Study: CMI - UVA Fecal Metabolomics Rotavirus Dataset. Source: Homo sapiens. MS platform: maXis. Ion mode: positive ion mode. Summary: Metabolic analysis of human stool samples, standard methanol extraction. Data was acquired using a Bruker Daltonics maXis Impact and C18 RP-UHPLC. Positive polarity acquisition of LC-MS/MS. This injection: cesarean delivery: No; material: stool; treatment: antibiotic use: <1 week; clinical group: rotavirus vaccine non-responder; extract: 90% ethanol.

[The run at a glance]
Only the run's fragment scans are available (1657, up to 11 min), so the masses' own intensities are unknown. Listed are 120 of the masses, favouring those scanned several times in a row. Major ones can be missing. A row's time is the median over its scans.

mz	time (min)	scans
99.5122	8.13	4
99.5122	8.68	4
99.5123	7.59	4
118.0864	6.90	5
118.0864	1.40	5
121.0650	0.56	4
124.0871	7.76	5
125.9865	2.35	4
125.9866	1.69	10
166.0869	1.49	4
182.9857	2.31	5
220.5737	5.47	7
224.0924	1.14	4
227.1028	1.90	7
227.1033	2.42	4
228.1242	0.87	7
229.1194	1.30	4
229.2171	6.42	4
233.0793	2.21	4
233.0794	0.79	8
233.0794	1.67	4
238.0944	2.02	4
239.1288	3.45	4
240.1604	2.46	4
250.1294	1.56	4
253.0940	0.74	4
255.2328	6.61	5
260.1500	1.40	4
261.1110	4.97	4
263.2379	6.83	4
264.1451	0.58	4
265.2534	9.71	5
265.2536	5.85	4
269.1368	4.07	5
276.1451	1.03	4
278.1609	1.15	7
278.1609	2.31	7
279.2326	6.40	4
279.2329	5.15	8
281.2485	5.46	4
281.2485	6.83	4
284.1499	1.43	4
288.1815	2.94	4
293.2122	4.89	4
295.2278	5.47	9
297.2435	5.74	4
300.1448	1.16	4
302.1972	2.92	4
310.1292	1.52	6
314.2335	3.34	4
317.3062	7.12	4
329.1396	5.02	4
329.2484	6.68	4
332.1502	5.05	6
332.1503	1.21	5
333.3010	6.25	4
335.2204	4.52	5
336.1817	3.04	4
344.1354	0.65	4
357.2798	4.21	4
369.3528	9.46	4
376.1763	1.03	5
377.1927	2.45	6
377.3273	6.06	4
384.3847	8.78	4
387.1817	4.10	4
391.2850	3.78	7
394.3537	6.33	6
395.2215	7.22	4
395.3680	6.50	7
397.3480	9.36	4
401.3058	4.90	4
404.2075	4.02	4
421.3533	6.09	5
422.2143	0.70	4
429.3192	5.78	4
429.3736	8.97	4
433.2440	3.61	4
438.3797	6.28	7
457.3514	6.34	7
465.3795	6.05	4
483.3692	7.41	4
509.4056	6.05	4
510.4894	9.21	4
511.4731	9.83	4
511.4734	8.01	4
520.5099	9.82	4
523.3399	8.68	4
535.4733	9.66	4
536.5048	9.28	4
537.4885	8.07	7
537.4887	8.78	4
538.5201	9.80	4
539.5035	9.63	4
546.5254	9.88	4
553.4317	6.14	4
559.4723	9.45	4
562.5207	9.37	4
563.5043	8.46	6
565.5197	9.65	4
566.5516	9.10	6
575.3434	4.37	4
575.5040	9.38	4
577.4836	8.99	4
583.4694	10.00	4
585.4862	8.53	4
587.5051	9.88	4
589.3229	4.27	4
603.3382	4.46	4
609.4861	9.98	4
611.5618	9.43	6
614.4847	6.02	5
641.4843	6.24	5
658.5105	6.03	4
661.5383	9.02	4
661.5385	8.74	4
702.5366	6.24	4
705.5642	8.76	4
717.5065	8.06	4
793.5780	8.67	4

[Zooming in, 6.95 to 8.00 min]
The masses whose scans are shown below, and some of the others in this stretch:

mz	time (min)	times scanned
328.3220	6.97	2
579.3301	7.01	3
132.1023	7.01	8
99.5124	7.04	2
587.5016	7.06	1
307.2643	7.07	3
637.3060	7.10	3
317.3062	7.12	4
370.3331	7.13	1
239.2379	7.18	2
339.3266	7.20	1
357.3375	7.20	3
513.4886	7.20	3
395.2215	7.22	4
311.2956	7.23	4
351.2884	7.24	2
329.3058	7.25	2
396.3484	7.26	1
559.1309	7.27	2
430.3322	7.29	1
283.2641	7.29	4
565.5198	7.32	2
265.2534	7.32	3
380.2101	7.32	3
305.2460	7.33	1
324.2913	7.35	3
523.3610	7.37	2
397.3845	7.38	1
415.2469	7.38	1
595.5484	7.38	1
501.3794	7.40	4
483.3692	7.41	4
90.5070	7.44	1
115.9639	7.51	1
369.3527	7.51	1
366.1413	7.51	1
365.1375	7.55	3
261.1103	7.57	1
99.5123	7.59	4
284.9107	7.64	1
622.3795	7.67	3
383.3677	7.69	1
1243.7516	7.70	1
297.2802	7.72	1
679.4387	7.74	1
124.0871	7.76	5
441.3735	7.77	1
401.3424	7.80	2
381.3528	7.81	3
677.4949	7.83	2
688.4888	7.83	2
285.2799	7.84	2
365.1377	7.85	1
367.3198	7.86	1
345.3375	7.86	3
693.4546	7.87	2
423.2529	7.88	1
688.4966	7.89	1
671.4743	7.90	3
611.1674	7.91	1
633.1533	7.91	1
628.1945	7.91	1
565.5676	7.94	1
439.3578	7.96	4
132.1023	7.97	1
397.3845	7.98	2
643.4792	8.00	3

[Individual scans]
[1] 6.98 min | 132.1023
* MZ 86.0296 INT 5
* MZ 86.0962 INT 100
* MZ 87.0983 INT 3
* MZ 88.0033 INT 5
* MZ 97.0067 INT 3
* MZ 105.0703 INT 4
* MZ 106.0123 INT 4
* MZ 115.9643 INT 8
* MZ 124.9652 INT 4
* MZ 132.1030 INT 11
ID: Ion C6H14NO2+, likely [M+H]+ of C6H13NO2; structure open. Likely class: Carboxylic acids and derivatives.
Annotated peaks: 86.0962: C5H12N+; 132.1030: C6H14NO2+ (precursor)
Ranked candidates for C6H13NO2 [M+H]+: Leucine, CC(C)CC(N)C(=O)O 0.13; Isoleucine, CCC(C)C(N)C(=O)O 0.06; Norleucine, CCCCC(N)C(=O)O 0.04; other 0.77

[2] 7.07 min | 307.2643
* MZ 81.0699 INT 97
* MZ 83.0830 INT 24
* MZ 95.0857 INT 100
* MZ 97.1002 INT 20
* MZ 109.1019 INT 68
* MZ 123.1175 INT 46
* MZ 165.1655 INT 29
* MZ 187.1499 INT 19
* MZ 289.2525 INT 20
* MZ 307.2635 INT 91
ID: Composition C20H35O2+; not identified further.
Annotated peaks: 81.0699: C6H9+; 95.0857: C7H11+; 109.1019: C8H13+; 123.1175: C9H15+; 289.2525: C20H33O+; 307.2635: C20H35O2+ (precursor)

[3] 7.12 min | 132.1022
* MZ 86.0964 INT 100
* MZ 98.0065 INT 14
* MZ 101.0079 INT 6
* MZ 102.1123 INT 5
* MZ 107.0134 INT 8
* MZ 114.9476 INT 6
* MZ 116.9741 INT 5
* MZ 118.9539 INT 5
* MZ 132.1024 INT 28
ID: Ion C6H14NO2+, likely [M+H]+ of C6H13NO2; structure open.
Annotated peaks: 86.0964: C5H12N+; 132.1024: C6H14NO2+ (precursor)
Ranked candidates for C6H13NO2 [M+H]+: Isoleucine, CCC(C)C(N)C(=O)O 0.21; Leucine, CC(C)CC(N)C(=O)O 0.05; other 0.74

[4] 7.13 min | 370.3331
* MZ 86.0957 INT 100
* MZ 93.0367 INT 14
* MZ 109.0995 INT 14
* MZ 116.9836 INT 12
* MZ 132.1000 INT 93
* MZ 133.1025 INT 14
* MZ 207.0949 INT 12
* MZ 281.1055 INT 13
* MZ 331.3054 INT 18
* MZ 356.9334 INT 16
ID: Composition C22H44NO3+; not identified further. Much of the strong signal is not assigned to this ion.

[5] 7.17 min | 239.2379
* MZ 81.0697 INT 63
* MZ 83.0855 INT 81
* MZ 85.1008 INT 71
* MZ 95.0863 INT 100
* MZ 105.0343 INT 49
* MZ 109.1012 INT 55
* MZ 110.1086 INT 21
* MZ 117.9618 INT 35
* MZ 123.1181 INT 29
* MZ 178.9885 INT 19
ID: Composition C16H31O+; not identified further. Likely class: Fatty Acyls. Possibly formed in the source.
Annotated peaks: 81.0697: C6H9+; 83.0855: C6H11+; 85.1008: C6H13+; 95.0863: C7H11+; 109.1012: C8H13+

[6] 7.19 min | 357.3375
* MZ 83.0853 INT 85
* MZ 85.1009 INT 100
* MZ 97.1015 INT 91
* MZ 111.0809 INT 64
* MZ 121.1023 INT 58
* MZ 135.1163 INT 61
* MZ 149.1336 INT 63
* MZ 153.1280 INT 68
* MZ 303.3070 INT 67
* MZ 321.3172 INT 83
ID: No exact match. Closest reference: 16-hydroxypalmitic acid, O=C(O)CCCCCCCCCCCCCCCO ([M+H]+ 273.2424), shifted by +84.0939 (+C6H12). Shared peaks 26, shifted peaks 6. That gives C22H44O3 ([M+H]+). Treat the relationship as a lead only.
Annotated peaks: 83.0853: C6H11+; 85.1009: C6H13+; 97.1015: C7H13+; 111.0809: C7H11O+; 121.1023: C9H13+; 135.1163: C10H15+; 149.1336: C11H17+; 153.1280: C10H17O+; 321.3172: C22H41O+

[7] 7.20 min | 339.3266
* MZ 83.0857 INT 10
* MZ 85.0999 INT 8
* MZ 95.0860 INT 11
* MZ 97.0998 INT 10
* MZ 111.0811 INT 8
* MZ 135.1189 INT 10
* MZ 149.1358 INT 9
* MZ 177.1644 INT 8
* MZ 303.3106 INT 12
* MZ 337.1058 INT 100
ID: Ion C22H43O2+, likely [M+H]+ of C22H42O2; structure open. Much of the strong signal is not assigned to this ion.

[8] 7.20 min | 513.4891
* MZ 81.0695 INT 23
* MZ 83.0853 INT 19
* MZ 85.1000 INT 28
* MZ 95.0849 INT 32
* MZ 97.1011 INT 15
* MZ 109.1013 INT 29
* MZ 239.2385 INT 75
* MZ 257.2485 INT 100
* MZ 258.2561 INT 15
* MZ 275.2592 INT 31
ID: Composition C32H65O4+; not identified further. Likely class: Fatty Acyls.
Annotated peaks: 81.0695: C6H9+; 83.0853: C6H11+; 95.0849: C7H11+; 97.1011: C7H13+; 109.1013: C8H13+; 239.2385: C16H31O+; 257.2485: C16H33O2+; 275.2592: C16H35O3+

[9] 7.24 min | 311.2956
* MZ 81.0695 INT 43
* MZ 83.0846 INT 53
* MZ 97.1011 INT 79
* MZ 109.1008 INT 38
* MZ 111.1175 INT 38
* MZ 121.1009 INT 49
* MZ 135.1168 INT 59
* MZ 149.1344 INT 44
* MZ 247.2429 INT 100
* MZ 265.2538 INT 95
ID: Ion C20H39O2+, likely [M+H]+ of C20H38O2; structure open. Likely class: Fatty Acyls.
Annotated peaks: 81.0695: C6H9+; 97.1011: C7H13+; 109.1008: C8H13+; 111.1175: C8H15+; 121.1009: C9H13+; 135.1168: C10H15+; 247.2429: C18H31+; 265.2538: C18H33O+

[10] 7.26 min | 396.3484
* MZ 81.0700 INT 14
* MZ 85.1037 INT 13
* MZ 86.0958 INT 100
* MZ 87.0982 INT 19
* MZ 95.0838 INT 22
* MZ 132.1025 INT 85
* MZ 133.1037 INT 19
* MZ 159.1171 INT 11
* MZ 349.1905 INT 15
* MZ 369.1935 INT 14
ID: A weak lead: FA 18:1 amide of leucine, C24H45NO3, [M+H]+.
Annotated peaks: 81.0700: C6H9+; 86.0958: C5H12N+; 132.1025: C6H14NO2+; 159.1171: C12H15+

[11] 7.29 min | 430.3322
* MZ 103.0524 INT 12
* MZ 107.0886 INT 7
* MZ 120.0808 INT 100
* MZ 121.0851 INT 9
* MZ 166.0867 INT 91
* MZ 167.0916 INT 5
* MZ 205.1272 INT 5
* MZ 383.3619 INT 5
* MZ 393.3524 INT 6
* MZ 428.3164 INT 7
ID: Composition C27H44NO3+; not identified further. A better scan would help confirm this.
Annotated peaks: 120.0808: C8H10N+; 166.0867: C9H12NO2+

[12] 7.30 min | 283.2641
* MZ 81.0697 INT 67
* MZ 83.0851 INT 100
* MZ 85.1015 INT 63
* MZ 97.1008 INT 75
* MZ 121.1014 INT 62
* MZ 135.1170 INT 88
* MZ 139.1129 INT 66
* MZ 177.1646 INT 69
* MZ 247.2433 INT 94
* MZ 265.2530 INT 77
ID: Composition C18H35O2+; not identified further.
Annotated peaks: 81.0697: C6H9+; 83.0851: C6H11+; 85.1015: C6H13+; 97.1008: C7H13+; 121.1014: C9H13+; 135.1170: C10H15+; 139.1129: C9H15O+; 247.2433: C18H31+; 265.2530: C18H33O+

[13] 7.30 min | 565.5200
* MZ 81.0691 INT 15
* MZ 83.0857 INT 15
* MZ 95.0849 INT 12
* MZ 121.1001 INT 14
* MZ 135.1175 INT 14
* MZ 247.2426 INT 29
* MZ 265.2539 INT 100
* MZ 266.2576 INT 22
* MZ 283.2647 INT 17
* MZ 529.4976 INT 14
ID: Composition C36H69O4+; not identified further.
Annotated peaks: 81.0691: C6H9+; 83.0857: C6H11+; 95.0849: C7H11+; 135.1175: C10H15+; 247.2426: C18H31+; 265.2539: C18H33O+; 283.2647: C18H35O2+; 529.4976: C36H65O2+

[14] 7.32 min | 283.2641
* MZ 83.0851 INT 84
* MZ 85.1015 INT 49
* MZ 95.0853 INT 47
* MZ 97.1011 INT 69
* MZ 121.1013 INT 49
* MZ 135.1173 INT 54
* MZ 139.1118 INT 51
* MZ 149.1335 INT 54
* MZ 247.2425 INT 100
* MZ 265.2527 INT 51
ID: Composition C18H35O2+; not identified further.
Annotated peaks: 83.0851: C6H11+; 85.1015: C6H13+; 95.0853: C7H11+; 97.1011: C7H13+; 121.1013: C9H13+; 135.1173: C10H15+; 139.1118: C9H15O+; 149.1335: C11H17+; 247.2425: C18H31+; 265.2527: C18H33O+

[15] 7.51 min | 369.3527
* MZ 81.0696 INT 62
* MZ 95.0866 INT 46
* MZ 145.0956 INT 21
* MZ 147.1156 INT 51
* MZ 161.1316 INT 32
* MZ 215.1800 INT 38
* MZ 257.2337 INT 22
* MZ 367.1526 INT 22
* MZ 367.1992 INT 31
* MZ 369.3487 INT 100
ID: Fragments with one fitting formula: 81.0696 C6H9+. Formula: undetermined. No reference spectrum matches.

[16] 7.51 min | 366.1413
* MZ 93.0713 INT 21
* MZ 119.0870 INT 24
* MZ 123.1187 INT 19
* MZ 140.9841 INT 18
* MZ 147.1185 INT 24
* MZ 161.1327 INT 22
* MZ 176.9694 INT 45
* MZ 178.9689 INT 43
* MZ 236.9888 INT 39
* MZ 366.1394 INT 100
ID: Fragments with one fitting formula: 161.1327 C12H17+. Formula: undetermined. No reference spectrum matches.

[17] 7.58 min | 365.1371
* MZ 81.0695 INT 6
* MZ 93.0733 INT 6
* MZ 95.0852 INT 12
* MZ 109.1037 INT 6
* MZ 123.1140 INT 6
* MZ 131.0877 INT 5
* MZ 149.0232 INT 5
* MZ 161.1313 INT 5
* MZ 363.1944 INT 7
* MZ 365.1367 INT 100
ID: Ion formula probably C20H22NaO5+.

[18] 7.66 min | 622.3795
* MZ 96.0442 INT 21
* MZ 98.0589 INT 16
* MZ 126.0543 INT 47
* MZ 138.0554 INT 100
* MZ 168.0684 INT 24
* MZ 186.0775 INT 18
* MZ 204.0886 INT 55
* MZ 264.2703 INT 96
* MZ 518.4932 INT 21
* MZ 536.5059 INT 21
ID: Ion formula probably C30H56NO12+.

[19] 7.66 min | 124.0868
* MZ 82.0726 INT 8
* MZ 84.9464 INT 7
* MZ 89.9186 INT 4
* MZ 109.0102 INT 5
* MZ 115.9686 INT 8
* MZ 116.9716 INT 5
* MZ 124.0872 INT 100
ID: Ion formula probably C6H10N3+. A better scan would help confirm this.

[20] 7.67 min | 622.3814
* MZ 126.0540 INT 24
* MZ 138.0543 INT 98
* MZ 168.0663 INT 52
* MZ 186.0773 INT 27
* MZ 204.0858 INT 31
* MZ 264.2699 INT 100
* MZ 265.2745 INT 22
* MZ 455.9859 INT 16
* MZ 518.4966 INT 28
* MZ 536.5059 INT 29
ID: Composition C30H56NO12+; not identified further. Likely class: Organooxygen compounds.
Annotated peaks: 138.0543: C7H8NO2+; 168.0663: C8H10NO3+; 186.0773: C8H12NO4+; 264.2699: C18H34N+

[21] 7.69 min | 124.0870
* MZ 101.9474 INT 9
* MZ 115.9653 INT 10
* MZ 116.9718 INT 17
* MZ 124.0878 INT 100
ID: Likely inorganic or metal-containing ion.

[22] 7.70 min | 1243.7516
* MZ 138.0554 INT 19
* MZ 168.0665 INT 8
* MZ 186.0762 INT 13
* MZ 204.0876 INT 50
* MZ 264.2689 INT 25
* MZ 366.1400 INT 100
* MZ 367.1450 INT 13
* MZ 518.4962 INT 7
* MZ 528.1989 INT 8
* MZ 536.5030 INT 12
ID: Ion formula probably C60H111N2O24+. This ion alone may not settle the call.
Annotated peaks: 138.0554: C7H8NO2+; 168.0665: C8H10NO3+; 186.0762: C8H12NO4+; 204.0876: C8H14NO5+; 264.2689: C18H34N+; 366.1400: C14H24NO10+; 518.4962: C34H64NO2+

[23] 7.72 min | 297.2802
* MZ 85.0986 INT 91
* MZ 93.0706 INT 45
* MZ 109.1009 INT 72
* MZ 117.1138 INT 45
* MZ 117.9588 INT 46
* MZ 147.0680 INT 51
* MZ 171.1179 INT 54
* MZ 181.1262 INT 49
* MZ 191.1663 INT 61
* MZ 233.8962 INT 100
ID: Ion formula probably C19H37O2+. Much of the strong signal is not assigned to this ion.

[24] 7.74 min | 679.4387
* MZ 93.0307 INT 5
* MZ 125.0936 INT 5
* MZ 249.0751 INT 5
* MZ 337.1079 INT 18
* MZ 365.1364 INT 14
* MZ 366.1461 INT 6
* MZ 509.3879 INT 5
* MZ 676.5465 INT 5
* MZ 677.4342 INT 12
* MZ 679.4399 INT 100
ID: Formula: undetermined. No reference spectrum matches.

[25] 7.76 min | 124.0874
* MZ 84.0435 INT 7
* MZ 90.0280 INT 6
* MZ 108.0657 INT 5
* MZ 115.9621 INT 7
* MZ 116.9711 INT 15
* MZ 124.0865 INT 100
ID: Ion formula probably C6H10N3+.

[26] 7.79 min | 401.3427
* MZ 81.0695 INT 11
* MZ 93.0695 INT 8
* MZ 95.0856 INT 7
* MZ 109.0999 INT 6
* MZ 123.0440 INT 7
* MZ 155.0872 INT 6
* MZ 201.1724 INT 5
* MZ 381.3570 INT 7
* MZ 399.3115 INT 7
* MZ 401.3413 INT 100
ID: The ion at 201.1724 would be the monomer if this is a proton-bound dimer. Fragments with one fitting formula: 95.0856 C7H11+, 93.0695 C7H9+, 81.0695 C6H9+. Formula: undetermined. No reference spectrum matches.

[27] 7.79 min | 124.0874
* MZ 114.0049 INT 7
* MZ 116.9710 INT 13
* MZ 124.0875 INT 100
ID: Composition C6H10N3+; not identified further. A better scan would help confirm this.

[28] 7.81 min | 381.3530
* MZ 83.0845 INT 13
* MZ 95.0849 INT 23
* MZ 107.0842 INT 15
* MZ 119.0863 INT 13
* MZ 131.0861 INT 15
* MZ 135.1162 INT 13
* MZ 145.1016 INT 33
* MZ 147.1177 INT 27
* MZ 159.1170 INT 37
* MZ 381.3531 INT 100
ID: Ion formula probably C28H45+.
Annotated peaks: 95.0849: C7H11+; 119.0863: C9H11+; 131.0861: C10H11+; 135.1162: C10H15+; 145.1016: C11H13+; 147.1177: C11H15+; 159.1170: C12H15+; 381.3531: C28H45+ (precursor)

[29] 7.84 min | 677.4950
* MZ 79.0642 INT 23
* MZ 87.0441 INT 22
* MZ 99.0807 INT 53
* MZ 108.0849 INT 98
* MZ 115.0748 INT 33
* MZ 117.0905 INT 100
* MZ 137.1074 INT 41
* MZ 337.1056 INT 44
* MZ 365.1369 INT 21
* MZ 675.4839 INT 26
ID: Fragments with one fitting formula: 137.1074 C8H13N2+, 99.0807 C6H11O+, 87.0441 C4H7O2+. Formula: undetermined. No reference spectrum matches.

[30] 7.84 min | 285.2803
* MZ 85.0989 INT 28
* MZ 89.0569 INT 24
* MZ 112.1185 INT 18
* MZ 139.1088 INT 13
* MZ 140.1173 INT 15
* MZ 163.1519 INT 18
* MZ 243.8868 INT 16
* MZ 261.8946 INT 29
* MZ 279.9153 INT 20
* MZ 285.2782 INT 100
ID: Ion formula probably C18H37O2+. A better scan would help confirm this. Much of the strong signal is not assigned to this ion.

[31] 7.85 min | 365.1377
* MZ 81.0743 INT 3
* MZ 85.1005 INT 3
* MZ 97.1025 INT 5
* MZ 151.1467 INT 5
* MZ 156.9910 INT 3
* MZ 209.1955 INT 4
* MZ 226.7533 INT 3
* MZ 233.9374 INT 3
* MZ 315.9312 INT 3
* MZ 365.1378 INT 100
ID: Ion formula probably C20H22NaO5+. This ion alone may not settle the call.

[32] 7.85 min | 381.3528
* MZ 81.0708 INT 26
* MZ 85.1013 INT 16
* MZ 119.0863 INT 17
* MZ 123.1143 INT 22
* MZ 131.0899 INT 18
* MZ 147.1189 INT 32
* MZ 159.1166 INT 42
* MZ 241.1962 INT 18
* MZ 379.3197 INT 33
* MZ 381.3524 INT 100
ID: Ion formula probably C28H45+. Much of the strong signal is not assigned to this ion.

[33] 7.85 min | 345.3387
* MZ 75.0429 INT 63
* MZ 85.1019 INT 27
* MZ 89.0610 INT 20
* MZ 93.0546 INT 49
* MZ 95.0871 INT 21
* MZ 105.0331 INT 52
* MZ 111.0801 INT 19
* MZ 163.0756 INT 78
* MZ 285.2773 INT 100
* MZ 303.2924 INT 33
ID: Ion formula probably C21H45O3+. A better scan would help confirm this.

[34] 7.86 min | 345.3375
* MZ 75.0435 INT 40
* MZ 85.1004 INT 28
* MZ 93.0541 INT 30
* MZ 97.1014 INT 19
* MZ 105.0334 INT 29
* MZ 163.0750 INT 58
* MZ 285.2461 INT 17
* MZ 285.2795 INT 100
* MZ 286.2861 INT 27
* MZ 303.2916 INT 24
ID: Ion formula probably C21H45O3+.
Annotated peaks: 75.0435: C3H7O2+; 85.1004: C6H13+; 93.0541: C3H9O3+; 97.1014: C7H13+; 285.2795: C18H37O2+

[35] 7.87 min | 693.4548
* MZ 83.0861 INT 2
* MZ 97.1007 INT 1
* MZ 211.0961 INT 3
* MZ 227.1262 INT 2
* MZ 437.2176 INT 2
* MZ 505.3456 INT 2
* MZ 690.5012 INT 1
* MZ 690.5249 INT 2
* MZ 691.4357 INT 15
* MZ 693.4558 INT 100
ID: Composition C37H66NaO10+; not identified further. This ion alone may not settle the call.

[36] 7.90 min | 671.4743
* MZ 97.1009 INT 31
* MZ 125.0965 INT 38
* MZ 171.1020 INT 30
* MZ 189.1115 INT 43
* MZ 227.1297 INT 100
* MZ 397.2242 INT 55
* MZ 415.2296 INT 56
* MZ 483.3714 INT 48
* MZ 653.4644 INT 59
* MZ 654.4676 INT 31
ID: Composition C37H67O10+; not identified further. A better scan would help confirm this.

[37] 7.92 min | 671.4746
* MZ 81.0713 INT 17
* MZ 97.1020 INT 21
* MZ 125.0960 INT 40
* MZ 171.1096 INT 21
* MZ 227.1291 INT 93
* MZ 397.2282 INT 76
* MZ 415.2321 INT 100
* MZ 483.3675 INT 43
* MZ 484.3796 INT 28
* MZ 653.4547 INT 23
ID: Ion formula probably C37H67O10+.
Annotated peaks: 97.1020: C7H13+; 125.0960: C8H13O+; 227.1291: C12H19O4+; 415.2321: C21H35O8+; 483.3675: C28H51O6+

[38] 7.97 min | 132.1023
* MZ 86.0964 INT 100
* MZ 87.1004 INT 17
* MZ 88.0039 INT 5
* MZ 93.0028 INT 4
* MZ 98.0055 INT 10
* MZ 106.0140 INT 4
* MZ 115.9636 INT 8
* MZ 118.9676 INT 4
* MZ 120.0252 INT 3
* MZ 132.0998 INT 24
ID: Ion C6H14NO2+, likely [M+H]+ of C6H13NO2; structure open. Likely class: Carboxylic acids and derivatives.
Annotated peaks: 86.0964: C5H12N+
Ranked candidates for C6H13NO2 [M+H]+: Leucine, CC(C)CC(N)C(=O)O 0.11; Isoleucine, CCC(C)C(N)C(=O)O 0.07; other 0.82

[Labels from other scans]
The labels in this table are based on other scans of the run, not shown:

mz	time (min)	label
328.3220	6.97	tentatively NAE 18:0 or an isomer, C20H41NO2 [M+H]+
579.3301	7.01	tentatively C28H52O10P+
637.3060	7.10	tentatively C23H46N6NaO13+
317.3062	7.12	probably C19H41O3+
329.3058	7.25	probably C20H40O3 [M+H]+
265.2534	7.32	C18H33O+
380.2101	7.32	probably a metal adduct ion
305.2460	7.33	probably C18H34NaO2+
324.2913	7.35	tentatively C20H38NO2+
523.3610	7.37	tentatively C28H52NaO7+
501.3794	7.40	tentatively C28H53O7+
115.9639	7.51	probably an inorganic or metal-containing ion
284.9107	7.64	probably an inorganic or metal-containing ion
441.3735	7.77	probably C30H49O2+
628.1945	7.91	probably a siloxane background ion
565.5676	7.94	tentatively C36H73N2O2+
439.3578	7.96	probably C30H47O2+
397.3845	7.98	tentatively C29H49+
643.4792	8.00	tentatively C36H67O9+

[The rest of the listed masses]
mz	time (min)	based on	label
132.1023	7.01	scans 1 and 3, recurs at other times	probably C6H13NO2 [M+H]+ (perhaps background, or a peak's tail)
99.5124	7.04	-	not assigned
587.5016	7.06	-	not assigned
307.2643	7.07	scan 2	C20H35O2+
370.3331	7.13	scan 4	probably C22H44NO3+ (the spectrum may be mixed)
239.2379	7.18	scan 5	C16H31O+
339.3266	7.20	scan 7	probably C22H42O2 [M+H]+ (the spectrum may be mixed)
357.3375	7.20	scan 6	probably C22H44O3 [M+H]+
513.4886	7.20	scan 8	C32H65O4+
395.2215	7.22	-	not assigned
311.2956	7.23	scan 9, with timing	probably [M+H-H2O]+ of the molecule that gives 329.3058 (C20H40O3)
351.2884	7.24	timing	probably [M+Na]+ of the molecule that gives 329.3058 (C20H40O3)
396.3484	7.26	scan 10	tentatively FA 18:1 amide of leucine, C24H45NO3 [M+H]+
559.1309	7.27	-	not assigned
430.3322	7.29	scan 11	probably C27H44NO3+
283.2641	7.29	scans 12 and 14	C18H35O2+
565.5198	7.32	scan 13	C36H69O4+
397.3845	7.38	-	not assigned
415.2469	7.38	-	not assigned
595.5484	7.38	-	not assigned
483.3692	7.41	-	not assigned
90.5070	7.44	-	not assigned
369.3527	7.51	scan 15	not assigned
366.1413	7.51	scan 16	not assigned
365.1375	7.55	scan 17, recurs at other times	tentatively C20H22NaO5+ (perhaps background, or a peak's tail)
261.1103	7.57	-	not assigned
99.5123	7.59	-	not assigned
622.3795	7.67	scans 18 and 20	tentatively C30H56NO12+
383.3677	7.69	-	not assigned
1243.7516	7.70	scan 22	tentatively C60H111N2O24+
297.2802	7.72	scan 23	tentatively C19H37O2+ (the spectrum may be mixed)
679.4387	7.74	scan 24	not assigned
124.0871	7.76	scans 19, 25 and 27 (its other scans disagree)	tentatively C6H10N3+
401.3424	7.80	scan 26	not assigned
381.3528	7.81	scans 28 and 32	tentatively C28H45+
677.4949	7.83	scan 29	not assigned
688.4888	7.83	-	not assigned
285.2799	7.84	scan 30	tentatively C18H37O2+ (the spectrum may be mixed)
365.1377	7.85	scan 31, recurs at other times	tentatively C20H22NaO5+ (perhaps background, or a peak's tail)
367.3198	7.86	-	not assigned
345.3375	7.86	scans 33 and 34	tentatively C21H45O3+
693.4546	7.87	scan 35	probably C37H66NaO10+
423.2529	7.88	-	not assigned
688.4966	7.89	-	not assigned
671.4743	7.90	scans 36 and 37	probably C37H67O10+
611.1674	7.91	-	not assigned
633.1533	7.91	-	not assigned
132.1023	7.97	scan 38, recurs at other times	probably C6H13NO2 [M+H]+ (perhaps background, or a peak's tail)

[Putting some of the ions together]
- At 7.25 min, 3 masses probably come from one molecule, C20H40O3: 329.3058 [M+H]+, 351.2884 [M+Na]+ and 311.2956 [M+H-H2O]+.